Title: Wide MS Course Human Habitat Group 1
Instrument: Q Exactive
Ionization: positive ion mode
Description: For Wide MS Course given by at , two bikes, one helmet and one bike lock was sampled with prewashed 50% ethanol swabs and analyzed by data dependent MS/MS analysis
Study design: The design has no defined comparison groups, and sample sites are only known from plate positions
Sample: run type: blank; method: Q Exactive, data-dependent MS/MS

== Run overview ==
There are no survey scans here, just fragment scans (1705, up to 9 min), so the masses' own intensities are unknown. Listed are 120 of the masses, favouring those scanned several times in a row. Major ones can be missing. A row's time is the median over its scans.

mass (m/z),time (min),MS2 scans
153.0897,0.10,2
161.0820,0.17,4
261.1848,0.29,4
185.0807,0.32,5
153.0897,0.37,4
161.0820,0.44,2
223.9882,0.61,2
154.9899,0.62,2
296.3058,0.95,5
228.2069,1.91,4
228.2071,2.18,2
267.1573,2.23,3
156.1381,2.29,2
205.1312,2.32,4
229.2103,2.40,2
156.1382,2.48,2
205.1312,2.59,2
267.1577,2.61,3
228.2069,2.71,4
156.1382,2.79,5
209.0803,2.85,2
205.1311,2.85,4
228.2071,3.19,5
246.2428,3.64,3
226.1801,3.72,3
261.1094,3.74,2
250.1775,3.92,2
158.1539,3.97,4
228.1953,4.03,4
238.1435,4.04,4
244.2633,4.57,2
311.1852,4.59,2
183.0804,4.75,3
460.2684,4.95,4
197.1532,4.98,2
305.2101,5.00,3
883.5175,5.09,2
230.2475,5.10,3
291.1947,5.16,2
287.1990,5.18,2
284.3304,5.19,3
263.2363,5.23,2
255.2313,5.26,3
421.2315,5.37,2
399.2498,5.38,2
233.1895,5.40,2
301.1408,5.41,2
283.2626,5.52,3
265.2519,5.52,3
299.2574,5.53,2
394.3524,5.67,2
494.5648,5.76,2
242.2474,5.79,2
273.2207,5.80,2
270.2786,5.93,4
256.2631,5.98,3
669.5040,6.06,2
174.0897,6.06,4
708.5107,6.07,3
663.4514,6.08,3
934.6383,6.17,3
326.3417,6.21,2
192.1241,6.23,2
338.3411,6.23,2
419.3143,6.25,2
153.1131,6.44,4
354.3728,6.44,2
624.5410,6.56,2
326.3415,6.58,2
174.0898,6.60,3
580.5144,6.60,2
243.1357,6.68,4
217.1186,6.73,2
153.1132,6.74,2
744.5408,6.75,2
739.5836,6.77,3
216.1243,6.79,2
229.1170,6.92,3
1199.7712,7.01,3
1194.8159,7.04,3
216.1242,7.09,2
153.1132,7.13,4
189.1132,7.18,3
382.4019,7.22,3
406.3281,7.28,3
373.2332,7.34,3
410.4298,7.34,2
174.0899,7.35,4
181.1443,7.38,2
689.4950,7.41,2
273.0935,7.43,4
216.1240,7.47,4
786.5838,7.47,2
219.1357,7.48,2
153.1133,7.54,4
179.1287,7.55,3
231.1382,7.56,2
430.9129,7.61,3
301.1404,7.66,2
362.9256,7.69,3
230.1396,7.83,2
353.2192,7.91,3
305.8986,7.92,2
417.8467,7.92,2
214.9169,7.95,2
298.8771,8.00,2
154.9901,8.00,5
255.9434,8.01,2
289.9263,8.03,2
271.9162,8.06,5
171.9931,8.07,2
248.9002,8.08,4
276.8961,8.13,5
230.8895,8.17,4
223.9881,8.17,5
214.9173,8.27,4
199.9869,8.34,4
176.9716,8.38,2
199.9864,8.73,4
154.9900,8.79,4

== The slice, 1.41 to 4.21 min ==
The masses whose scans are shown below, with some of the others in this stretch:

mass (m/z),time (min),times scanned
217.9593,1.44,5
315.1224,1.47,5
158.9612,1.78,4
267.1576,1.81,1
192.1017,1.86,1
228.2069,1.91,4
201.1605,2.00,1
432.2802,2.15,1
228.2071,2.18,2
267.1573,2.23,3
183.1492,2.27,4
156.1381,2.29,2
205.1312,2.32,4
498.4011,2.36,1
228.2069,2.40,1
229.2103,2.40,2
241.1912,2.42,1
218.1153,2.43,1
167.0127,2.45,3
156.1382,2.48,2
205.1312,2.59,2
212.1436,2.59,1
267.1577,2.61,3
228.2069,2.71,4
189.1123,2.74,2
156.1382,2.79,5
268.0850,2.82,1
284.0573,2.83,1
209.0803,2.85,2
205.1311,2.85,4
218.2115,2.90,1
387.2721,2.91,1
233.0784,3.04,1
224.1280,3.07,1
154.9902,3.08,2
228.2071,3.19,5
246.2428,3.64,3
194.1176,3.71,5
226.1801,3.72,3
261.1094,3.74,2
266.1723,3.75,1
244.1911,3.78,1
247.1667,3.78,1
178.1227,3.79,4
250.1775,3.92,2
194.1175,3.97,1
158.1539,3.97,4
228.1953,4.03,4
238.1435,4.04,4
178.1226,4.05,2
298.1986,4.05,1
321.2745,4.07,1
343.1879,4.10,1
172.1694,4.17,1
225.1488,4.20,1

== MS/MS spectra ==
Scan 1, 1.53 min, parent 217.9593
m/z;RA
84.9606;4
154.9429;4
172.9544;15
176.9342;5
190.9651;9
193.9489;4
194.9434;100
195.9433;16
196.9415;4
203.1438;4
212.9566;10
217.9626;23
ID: Reads as inorganic or metal-containing ion.

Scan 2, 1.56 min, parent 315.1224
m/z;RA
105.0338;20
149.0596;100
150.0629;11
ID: [M+H]+ of C18H18O5; probably Diethylene glycol dibenzoate, O=C(OCCOCCOC(=O)c1ccccc1)c1ccccc1 or a near isomer.
Annotated peaks:
  149.0596 = C9H9O2+ (loss of C9H10O3)
  105.0338 = C7H5O+
Ranked candidates for C18H18O5 [M+H]+:
  Diethylene glycol dibenzoate, O=C(OCCOCCOC(=O)c1ccccc1)c1ccccc1 (0.42)
  none of these (0.58)

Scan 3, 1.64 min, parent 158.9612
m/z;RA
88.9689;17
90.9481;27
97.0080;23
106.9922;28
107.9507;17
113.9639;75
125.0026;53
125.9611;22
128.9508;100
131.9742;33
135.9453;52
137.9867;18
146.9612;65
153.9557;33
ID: Reads as inorganic or metal-containing ion.

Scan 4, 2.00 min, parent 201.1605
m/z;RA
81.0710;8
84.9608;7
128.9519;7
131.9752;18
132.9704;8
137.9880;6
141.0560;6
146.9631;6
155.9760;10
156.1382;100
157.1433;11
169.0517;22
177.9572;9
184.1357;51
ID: Neutral losses: NH3 to 184.1357. Small ions: 156.1382 C9H18NO+. No confident formula. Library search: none.

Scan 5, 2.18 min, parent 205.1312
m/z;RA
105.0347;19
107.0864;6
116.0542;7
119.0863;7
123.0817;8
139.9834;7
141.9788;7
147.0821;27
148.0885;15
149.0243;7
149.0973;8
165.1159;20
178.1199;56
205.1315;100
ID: Best ion formula, uncertain: C10H18N2NaO+. This ion alone may not settle the call.
Annotated peaks:
  205.1315 = C10H18N2NaO+ precursor
  178.1199 = C9H17NNaO+ (loss of HCN)
  165.1159 = C10H15NO+•
  149.0973 = C10H13O+
  123.0817 = C8H11O+ (loss of C2H7N2Na)
  119.0863 = C9H11+
  107.0864 = C8H11+ (loss of C2H7N2NaO)

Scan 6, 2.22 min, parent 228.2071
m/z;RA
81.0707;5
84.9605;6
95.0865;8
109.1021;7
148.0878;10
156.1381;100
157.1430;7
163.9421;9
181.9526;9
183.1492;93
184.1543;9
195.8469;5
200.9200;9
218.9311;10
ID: Best ion formula, uncertain: C12H26N3O+. The call may need more than this one scan.
Annotated peaks:
  183.1492 = C10H19N2O+ (loss of C2H7N)
  156.1381 = C9H18NO+ (loss of C3H8N2)
  109.1021 = C8H13+ (loss of C4H13N3O)
  95.0865 = C7H11+ (loss of C5H15N3O)
  81.0707 = C6H9+ (loss of C6H17N3O)

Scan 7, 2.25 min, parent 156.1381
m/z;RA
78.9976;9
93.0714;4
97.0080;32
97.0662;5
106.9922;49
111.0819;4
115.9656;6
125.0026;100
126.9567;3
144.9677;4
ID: Best ion formula, uncertain: C9H18NO+. May be an in-source fragment. Some main peaks are unassigned, so the spectrum may be mixed.

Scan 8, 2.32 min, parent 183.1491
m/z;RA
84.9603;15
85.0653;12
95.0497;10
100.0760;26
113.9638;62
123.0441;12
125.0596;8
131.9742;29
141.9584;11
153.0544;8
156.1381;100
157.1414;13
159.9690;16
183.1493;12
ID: Best ion formula, uncertain: C10H19N2O+. A better scan would help confirm this. Some main peaks are unassigned, so the spectrum may be mixed.

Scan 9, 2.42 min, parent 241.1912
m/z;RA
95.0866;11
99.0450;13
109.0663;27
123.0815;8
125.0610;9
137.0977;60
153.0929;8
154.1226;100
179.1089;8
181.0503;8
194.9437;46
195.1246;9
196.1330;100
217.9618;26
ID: C13H25N2O2+; most likely C13H24N2O2 as [M+H]+. No structure assigned. A better scan would help confirm this.
Annotated peaks:
  196.1330 = C11H18NO2+ (loss of C2H7N)
  154.1226 = C9H16NO+ (loss of C4H9NO)
  123.0815 = C8H11O+ (loss of C5H14N2O)
  99.0450 = C5H7O2+ (loss of C8H18N2)
  95.0866 = C7H11+ (loss of C6H14N2O2)

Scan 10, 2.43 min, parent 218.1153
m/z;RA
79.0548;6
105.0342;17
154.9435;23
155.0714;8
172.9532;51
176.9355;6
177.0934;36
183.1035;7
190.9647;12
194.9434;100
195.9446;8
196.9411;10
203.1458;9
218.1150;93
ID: Best ion formula, uncertain: C11H17NNaO2+. This ion alone may not settle the call. Some main peaks are unassigned, so the spectrum may be mixed.

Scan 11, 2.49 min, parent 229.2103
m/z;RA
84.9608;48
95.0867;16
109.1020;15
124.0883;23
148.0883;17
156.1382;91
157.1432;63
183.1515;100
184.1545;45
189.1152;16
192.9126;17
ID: Best ion formula, uncertain: C12H26N3O+. The selected precursor is its M+1 isotope peak.

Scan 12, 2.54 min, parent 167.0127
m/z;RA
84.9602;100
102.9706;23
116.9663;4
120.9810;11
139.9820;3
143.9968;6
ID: Reads as inorganic or metal-containing ion.

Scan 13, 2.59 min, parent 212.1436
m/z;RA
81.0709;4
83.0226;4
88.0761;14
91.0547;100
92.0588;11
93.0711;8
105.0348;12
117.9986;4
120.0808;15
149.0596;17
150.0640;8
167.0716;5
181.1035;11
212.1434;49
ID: Likely dibemethine, CN(Cc1ccccc1)Cc1ccccc1 (C15H17N, [M+H]+).
Annotated peaks:
  212.1434 = C15H18N+ precursor
  120.0808 = C8H10N+ (*N(C)Cc1ccccc1)
  93.0711 = C7H9+ (*Cc1ccccc1)
  91.0547 = C7H7+ benzyl/tropylium
  81.0709 = C6H9+ (loss of C9H9N)
Ranked candidates for C15H17N [M+H]+:
  dibemethine, CN(Cc1ccccc1)Cc1ccccc1 (0.72)
  none of these (0.28)

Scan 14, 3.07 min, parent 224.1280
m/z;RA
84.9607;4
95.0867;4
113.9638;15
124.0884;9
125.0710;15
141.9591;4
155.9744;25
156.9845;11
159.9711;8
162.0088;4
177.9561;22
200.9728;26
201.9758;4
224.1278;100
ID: Best ion formula, uncertain: C12H18NO3+. A better scan would help confirm this. Some main peaks are unassigned, so the spectrum may be mixed.

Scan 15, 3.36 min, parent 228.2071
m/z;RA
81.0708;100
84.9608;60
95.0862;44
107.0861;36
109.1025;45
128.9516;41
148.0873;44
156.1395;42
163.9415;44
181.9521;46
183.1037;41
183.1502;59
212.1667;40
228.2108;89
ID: Best ion formula, uncertain: C12H26N3O+. The call may need more than this one scan.

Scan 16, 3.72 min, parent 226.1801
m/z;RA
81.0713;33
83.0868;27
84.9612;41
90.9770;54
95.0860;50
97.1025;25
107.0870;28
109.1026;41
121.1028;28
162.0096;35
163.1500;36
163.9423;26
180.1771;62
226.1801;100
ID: The ion is C13H24NO2+. A better scan would help confirm this.

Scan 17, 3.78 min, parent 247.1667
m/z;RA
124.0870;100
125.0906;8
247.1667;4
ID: The ion is C12H19N6+. A better scan would help confirm this.
Annotated peaks:
  247.1667 = C12H19N6+ precursor
  124.0870 = C6H10N3+ (loss of C6H9N3)

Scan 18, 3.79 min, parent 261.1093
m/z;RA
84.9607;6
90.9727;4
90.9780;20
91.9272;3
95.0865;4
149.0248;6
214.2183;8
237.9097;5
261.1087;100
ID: Best ion formula, uncertain: C13H18NaO4+. A better scan would help confirm this.

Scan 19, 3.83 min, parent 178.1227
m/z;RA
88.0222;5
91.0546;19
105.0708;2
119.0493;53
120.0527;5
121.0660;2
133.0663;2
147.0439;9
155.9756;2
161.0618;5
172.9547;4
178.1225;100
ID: The ion is C11H16NO+.
Annotated peaks:
  178.1225 = C11H16NO+ precursor
  121.0660 = C8H9O+ (loss of C3H7N)
  119.0493 = C8H7O+ (loss of C3H9N)
  91.0546 = C7H7+ (loss of C4H9NO)

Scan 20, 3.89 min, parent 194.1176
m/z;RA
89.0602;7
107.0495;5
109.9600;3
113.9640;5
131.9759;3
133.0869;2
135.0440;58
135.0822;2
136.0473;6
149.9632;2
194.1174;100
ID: The ion is C11H16NO2+.
Annotated peaks:
  194.1174 = C11H16NO2+ precursor
  135.0440 = C8H7O2+ (loss of C3H9N)
  107.0495 = C7H7O+ (loss of C4H9NO)

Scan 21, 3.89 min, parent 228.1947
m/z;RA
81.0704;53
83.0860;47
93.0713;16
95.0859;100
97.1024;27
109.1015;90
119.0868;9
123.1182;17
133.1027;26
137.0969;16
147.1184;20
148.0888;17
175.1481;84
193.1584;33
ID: The ion is C13H26NO2+. Likely class: Fatty Acyls.
Annotated peaks:
  193.1584 = C13H21O+ (loss of H2O + NH3)
  175.1481 = C13H19+ (loss of 2 H2O + NH3)
  119.0868 = C9H11+
  109.1015 = C8H13+ (loss of C5H13NO2)
  95.0859 = C7H11+ (loss of C6H15NO2)
  83.0860 = C6H11+ (loss of C7H15NO2)
  81.0704 = C6H9+ (loss of C7H17NO2)

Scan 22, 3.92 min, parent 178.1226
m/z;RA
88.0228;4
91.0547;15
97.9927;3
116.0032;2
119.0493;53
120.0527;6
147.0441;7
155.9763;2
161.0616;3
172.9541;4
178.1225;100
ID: The ion is C11H16NO+.
Annotated peaks:
  178.1225 = C11H16NO+ precursor
  119.0493 = C8H7O+ (loss of C3H9N)
  91.0547 = C7H7+ (loss of C4H9NO)

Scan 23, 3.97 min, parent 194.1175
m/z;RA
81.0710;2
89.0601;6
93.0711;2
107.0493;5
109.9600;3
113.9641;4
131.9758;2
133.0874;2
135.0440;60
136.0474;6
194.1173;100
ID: The ion is C11H16NO2+.
Annotated peaks:
  194.1173 = C11H16NO2+ precursor
  135.0440 = C8H7O2+ (loss of C3H9N)
  107.0493 = C7H7O+ (loss of C4H9NO)

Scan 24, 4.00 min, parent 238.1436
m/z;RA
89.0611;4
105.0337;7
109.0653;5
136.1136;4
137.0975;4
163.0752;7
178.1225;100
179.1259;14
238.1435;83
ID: The ion is C13H20NO3+.
Annotated peaks:
  238.1435 = C13H20NO3+ precursor
  178.1225 = C11H16NO+ (loss of C2H4O2)
  163.0752 = C10H11O2+ (loss of C3H9NO)
  109.0653 = C7H9O+ (loss of C6H11NO2)
  105.0337 = C7H5O+ (loss of C6H15NO2)

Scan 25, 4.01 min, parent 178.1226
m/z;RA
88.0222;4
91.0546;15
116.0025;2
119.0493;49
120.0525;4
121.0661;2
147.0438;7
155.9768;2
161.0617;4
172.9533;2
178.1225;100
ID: The ion is C11H16NO+.
Annotated peaks:
  178.1225 = C11H16NO+ precursor
  119.0493 = C8H7O+ (loss of C3H9N)
  91.0546 = C7H7+ (loss of C4H9NO)

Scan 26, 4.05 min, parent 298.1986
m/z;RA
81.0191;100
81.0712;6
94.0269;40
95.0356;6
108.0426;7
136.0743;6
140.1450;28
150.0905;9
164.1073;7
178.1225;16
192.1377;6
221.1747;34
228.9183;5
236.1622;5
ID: Small ions: 95.0356 C3H3N4+. No confident formula. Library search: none.

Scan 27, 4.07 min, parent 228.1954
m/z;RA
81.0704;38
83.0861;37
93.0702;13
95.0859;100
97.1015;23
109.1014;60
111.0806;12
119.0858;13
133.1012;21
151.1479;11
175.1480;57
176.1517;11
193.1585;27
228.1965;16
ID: The ion is C13H26NO2+.
Annotated peaks:
  228.1965 = C13H26NO2+ precursor
  193.1585 = C13H21O+ (loss of H2O + NH3)
  175.1480 = C13H19+ (loss of 2 H2O + NH3)
  151.1479 = C11H19+ (loss of C2H7NO2)
  133.1012 = C10H13+
  119.0858 = C9H11+
  111.0806 = C7H11O+ (loss of C6H15NO)
  109.1014 = C8H13+ (loss of C5H13NO2)
  97.1015 = C7H13+ (loss of C6H13NO2)
  95.0859 = C7H11+ (loss of C6H15NO2)
  93.0702 = C7H9+
  83.0861 = C6H11+ (loss of C7H15NO2)
  81.0704 = C6H9+ (loss of C7H17NO2)

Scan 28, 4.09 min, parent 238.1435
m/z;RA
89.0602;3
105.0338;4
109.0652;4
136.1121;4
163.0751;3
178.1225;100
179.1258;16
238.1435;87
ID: C13H20NO3+; most likely C13H19NO3 as [M+H]+. No structure assigned.
Annotated peaks:
  238.1435 = C13H20NO3+ precursor
  178.1225 = C11H16NO+ (loss of C2H4O2)
  136.1121 = C9H14N+ (loss of C4H6O3)
  105.0338 = C7H5O+ (loss of C6H15NO2)

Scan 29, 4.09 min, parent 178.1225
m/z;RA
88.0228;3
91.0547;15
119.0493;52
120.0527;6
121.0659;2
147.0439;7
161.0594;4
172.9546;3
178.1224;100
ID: The ion is C11H16NO+.
Annotated peaks:
  178.1224 = C11H16NO+ precursor
  121.0659 = C8H9O+ (loss of C3H7N)
  119.0493 = C8H7O+ (loss of C3H9N)
  91.0547 = C7H7+ (loss of C4H9NO)

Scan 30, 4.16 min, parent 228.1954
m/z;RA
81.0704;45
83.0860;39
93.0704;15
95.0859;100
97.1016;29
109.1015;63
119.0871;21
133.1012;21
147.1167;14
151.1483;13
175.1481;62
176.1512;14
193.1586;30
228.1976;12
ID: The ion is C13H26NO2+. Likely class: Fatty Acyls.
Annotated peaks:
  228.1976 = C13H26NO2+ precursor
  193.1586 = C13H21O+ (loss of H2O + NH3)
  175.1481 = C13H19+ (loss of 2 H2O + NH3)
  151.1483 = C11H19+ (loss of C2H7NO2)
  147.1167 = C11H15+
  133.1012 = C10H13+
  109.1015 = C8H13+ (loss of C5H13NO2)
  97.1016 = C7H13+ (loss of C6H13NO2)
  95.0859 = C7H11+ (loss of C6H15NO2)
  93.0704 = C7H9+
  83.0860 = C6H11+ (loss of C7H15NO2)
  81.0704 = C6H9+ (loss of C7H17NO2)

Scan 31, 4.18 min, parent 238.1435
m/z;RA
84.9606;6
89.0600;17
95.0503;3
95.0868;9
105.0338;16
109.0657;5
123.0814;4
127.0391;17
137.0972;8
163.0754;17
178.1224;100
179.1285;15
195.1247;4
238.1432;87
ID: The ion is C13H20NO3+.
Annotated peaks:
  238.1432 = C13H20NO3+ precursor
  178.1224 = C11H16NO+ (loss of C2H4O2)
  163.0754 = C10H11O2+ (loss of C3H9NO)
  137.0972 = C9H13O+ (loss of C4H7NO2)
  127.0391 = C6H7O3+ (loss of C7H13N)
  123.0814 = C8H11O+ (loss of C5H9NO2)
  109.0657 = C7H9O+ (loss of C6H11NO2)
  105.0338 = C7H5O+ (loss of C6H15NO2)

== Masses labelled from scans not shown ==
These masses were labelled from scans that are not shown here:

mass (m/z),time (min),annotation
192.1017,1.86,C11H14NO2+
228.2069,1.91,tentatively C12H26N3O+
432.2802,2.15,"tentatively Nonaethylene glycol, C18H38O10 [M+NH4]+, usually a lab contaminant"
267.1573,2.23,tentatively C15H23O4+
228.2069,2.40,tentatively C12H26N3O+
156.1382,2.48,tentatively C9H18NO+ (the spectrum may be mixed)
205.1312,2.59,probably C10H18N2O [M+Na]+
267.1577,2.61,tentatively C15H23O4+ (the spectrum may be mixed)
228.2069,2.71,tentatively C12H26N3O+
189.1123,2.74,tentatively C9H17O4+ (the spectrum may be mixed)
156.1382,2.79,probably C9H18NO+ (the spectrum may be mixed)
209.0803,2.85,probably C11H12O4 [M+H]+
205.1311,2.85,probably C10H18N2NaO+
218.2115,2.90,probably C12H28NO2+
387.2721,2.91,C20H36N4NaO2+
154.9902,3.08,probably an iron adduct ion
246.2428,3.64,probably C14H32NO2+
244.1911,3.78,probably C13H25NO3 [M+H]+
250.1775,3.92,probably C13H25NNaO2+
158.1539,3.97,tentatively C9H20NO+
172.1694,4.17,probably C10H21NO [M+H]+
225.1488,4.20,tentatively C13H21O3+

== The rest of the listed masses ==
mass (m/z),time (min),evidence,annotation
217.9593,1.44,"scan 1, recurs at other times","probably an inorganic or metal-containing ion (perhaps background, or a peak's tail)"
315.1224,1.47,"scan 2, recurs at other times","likely Diethylene glycol dibenzoate or an isomer, C18H18O5 [M+H]+, usually a lab contaminant (perhaps background, or a peak's tail)"
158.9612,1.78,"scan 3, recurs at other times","probably an inorganic or metal-containing ion (perhaps background, or a peak's tail)"
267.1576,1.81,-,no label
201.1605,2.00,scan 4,no label
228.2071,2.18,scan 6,tentatively C12H26N3O+
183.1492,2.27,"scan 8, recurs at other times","tentatively C10H19N2O+ (the spectrum may be mixed) (perhaps background, or a peak's tail)"
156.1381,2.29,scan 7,tentatively C9H18NO+ (the spectrum may be mixed)
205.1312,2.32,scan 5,tentatively C10H18N2NaO+
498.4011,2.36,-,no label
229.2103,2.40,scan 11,perhaps an isotope peak of C12H26N3O+
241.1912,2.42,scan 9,probably C13H24N2O2 [M+H]+
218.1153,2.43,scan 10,tentatively C11H17NNaO2+ (the spectrum may be mixed)
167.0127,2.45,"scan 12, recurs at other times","probably an inorganic or metal-containing ion (perhaps background, or a peak's tail)"
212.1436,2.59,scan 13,"likely dibemethine, C15H17N [M+H]+"
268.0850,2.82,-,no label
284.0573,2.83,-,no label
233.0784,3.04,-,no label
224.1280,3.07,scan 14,tentatively C12H18NO3+ (the spectrum may be mixed)
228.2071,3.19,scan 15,tentatively C12H26N3O+
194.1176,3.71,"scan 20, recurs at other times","C11H16NO2+ (perhaps background, or a peak's tail)"
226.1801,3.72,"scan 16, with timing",probably [M+H-H2O]+ of the molecule that gives 244.1911 (C13H25NO3)
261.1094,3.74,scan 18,tentatively C13H18NaO4+
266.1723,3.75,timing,probably [M+Na]+ of the molecule that gives 244.1911 (C13H25NO3)
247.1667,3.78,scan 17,probably C12H19N6+
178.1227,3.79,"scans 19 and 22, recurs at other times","C11H16NO+ (perhaps background, or a peak's tail)"
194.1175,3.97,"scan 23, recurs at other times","C11H16NO2+ (perhaps background, or a peak's tail)"
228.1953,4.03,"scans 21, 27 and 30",C13H26NO2+
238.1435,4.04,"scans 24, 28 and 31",probably C13H19NO3 [M+H]+
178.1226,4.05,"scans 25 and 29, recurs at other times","C11H16NO+ (perhaps background, or a peak's tail)"
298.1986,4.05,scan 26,no label
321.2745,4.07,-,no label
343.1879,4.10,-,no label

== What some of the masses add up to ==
- At 3.78 min, 3 masses probably come from one molecule, C13H25NO3: 244.1911 [M+H]+, 266.1723 [M+Na]+ and 226.1801 [M+H-H2O]+.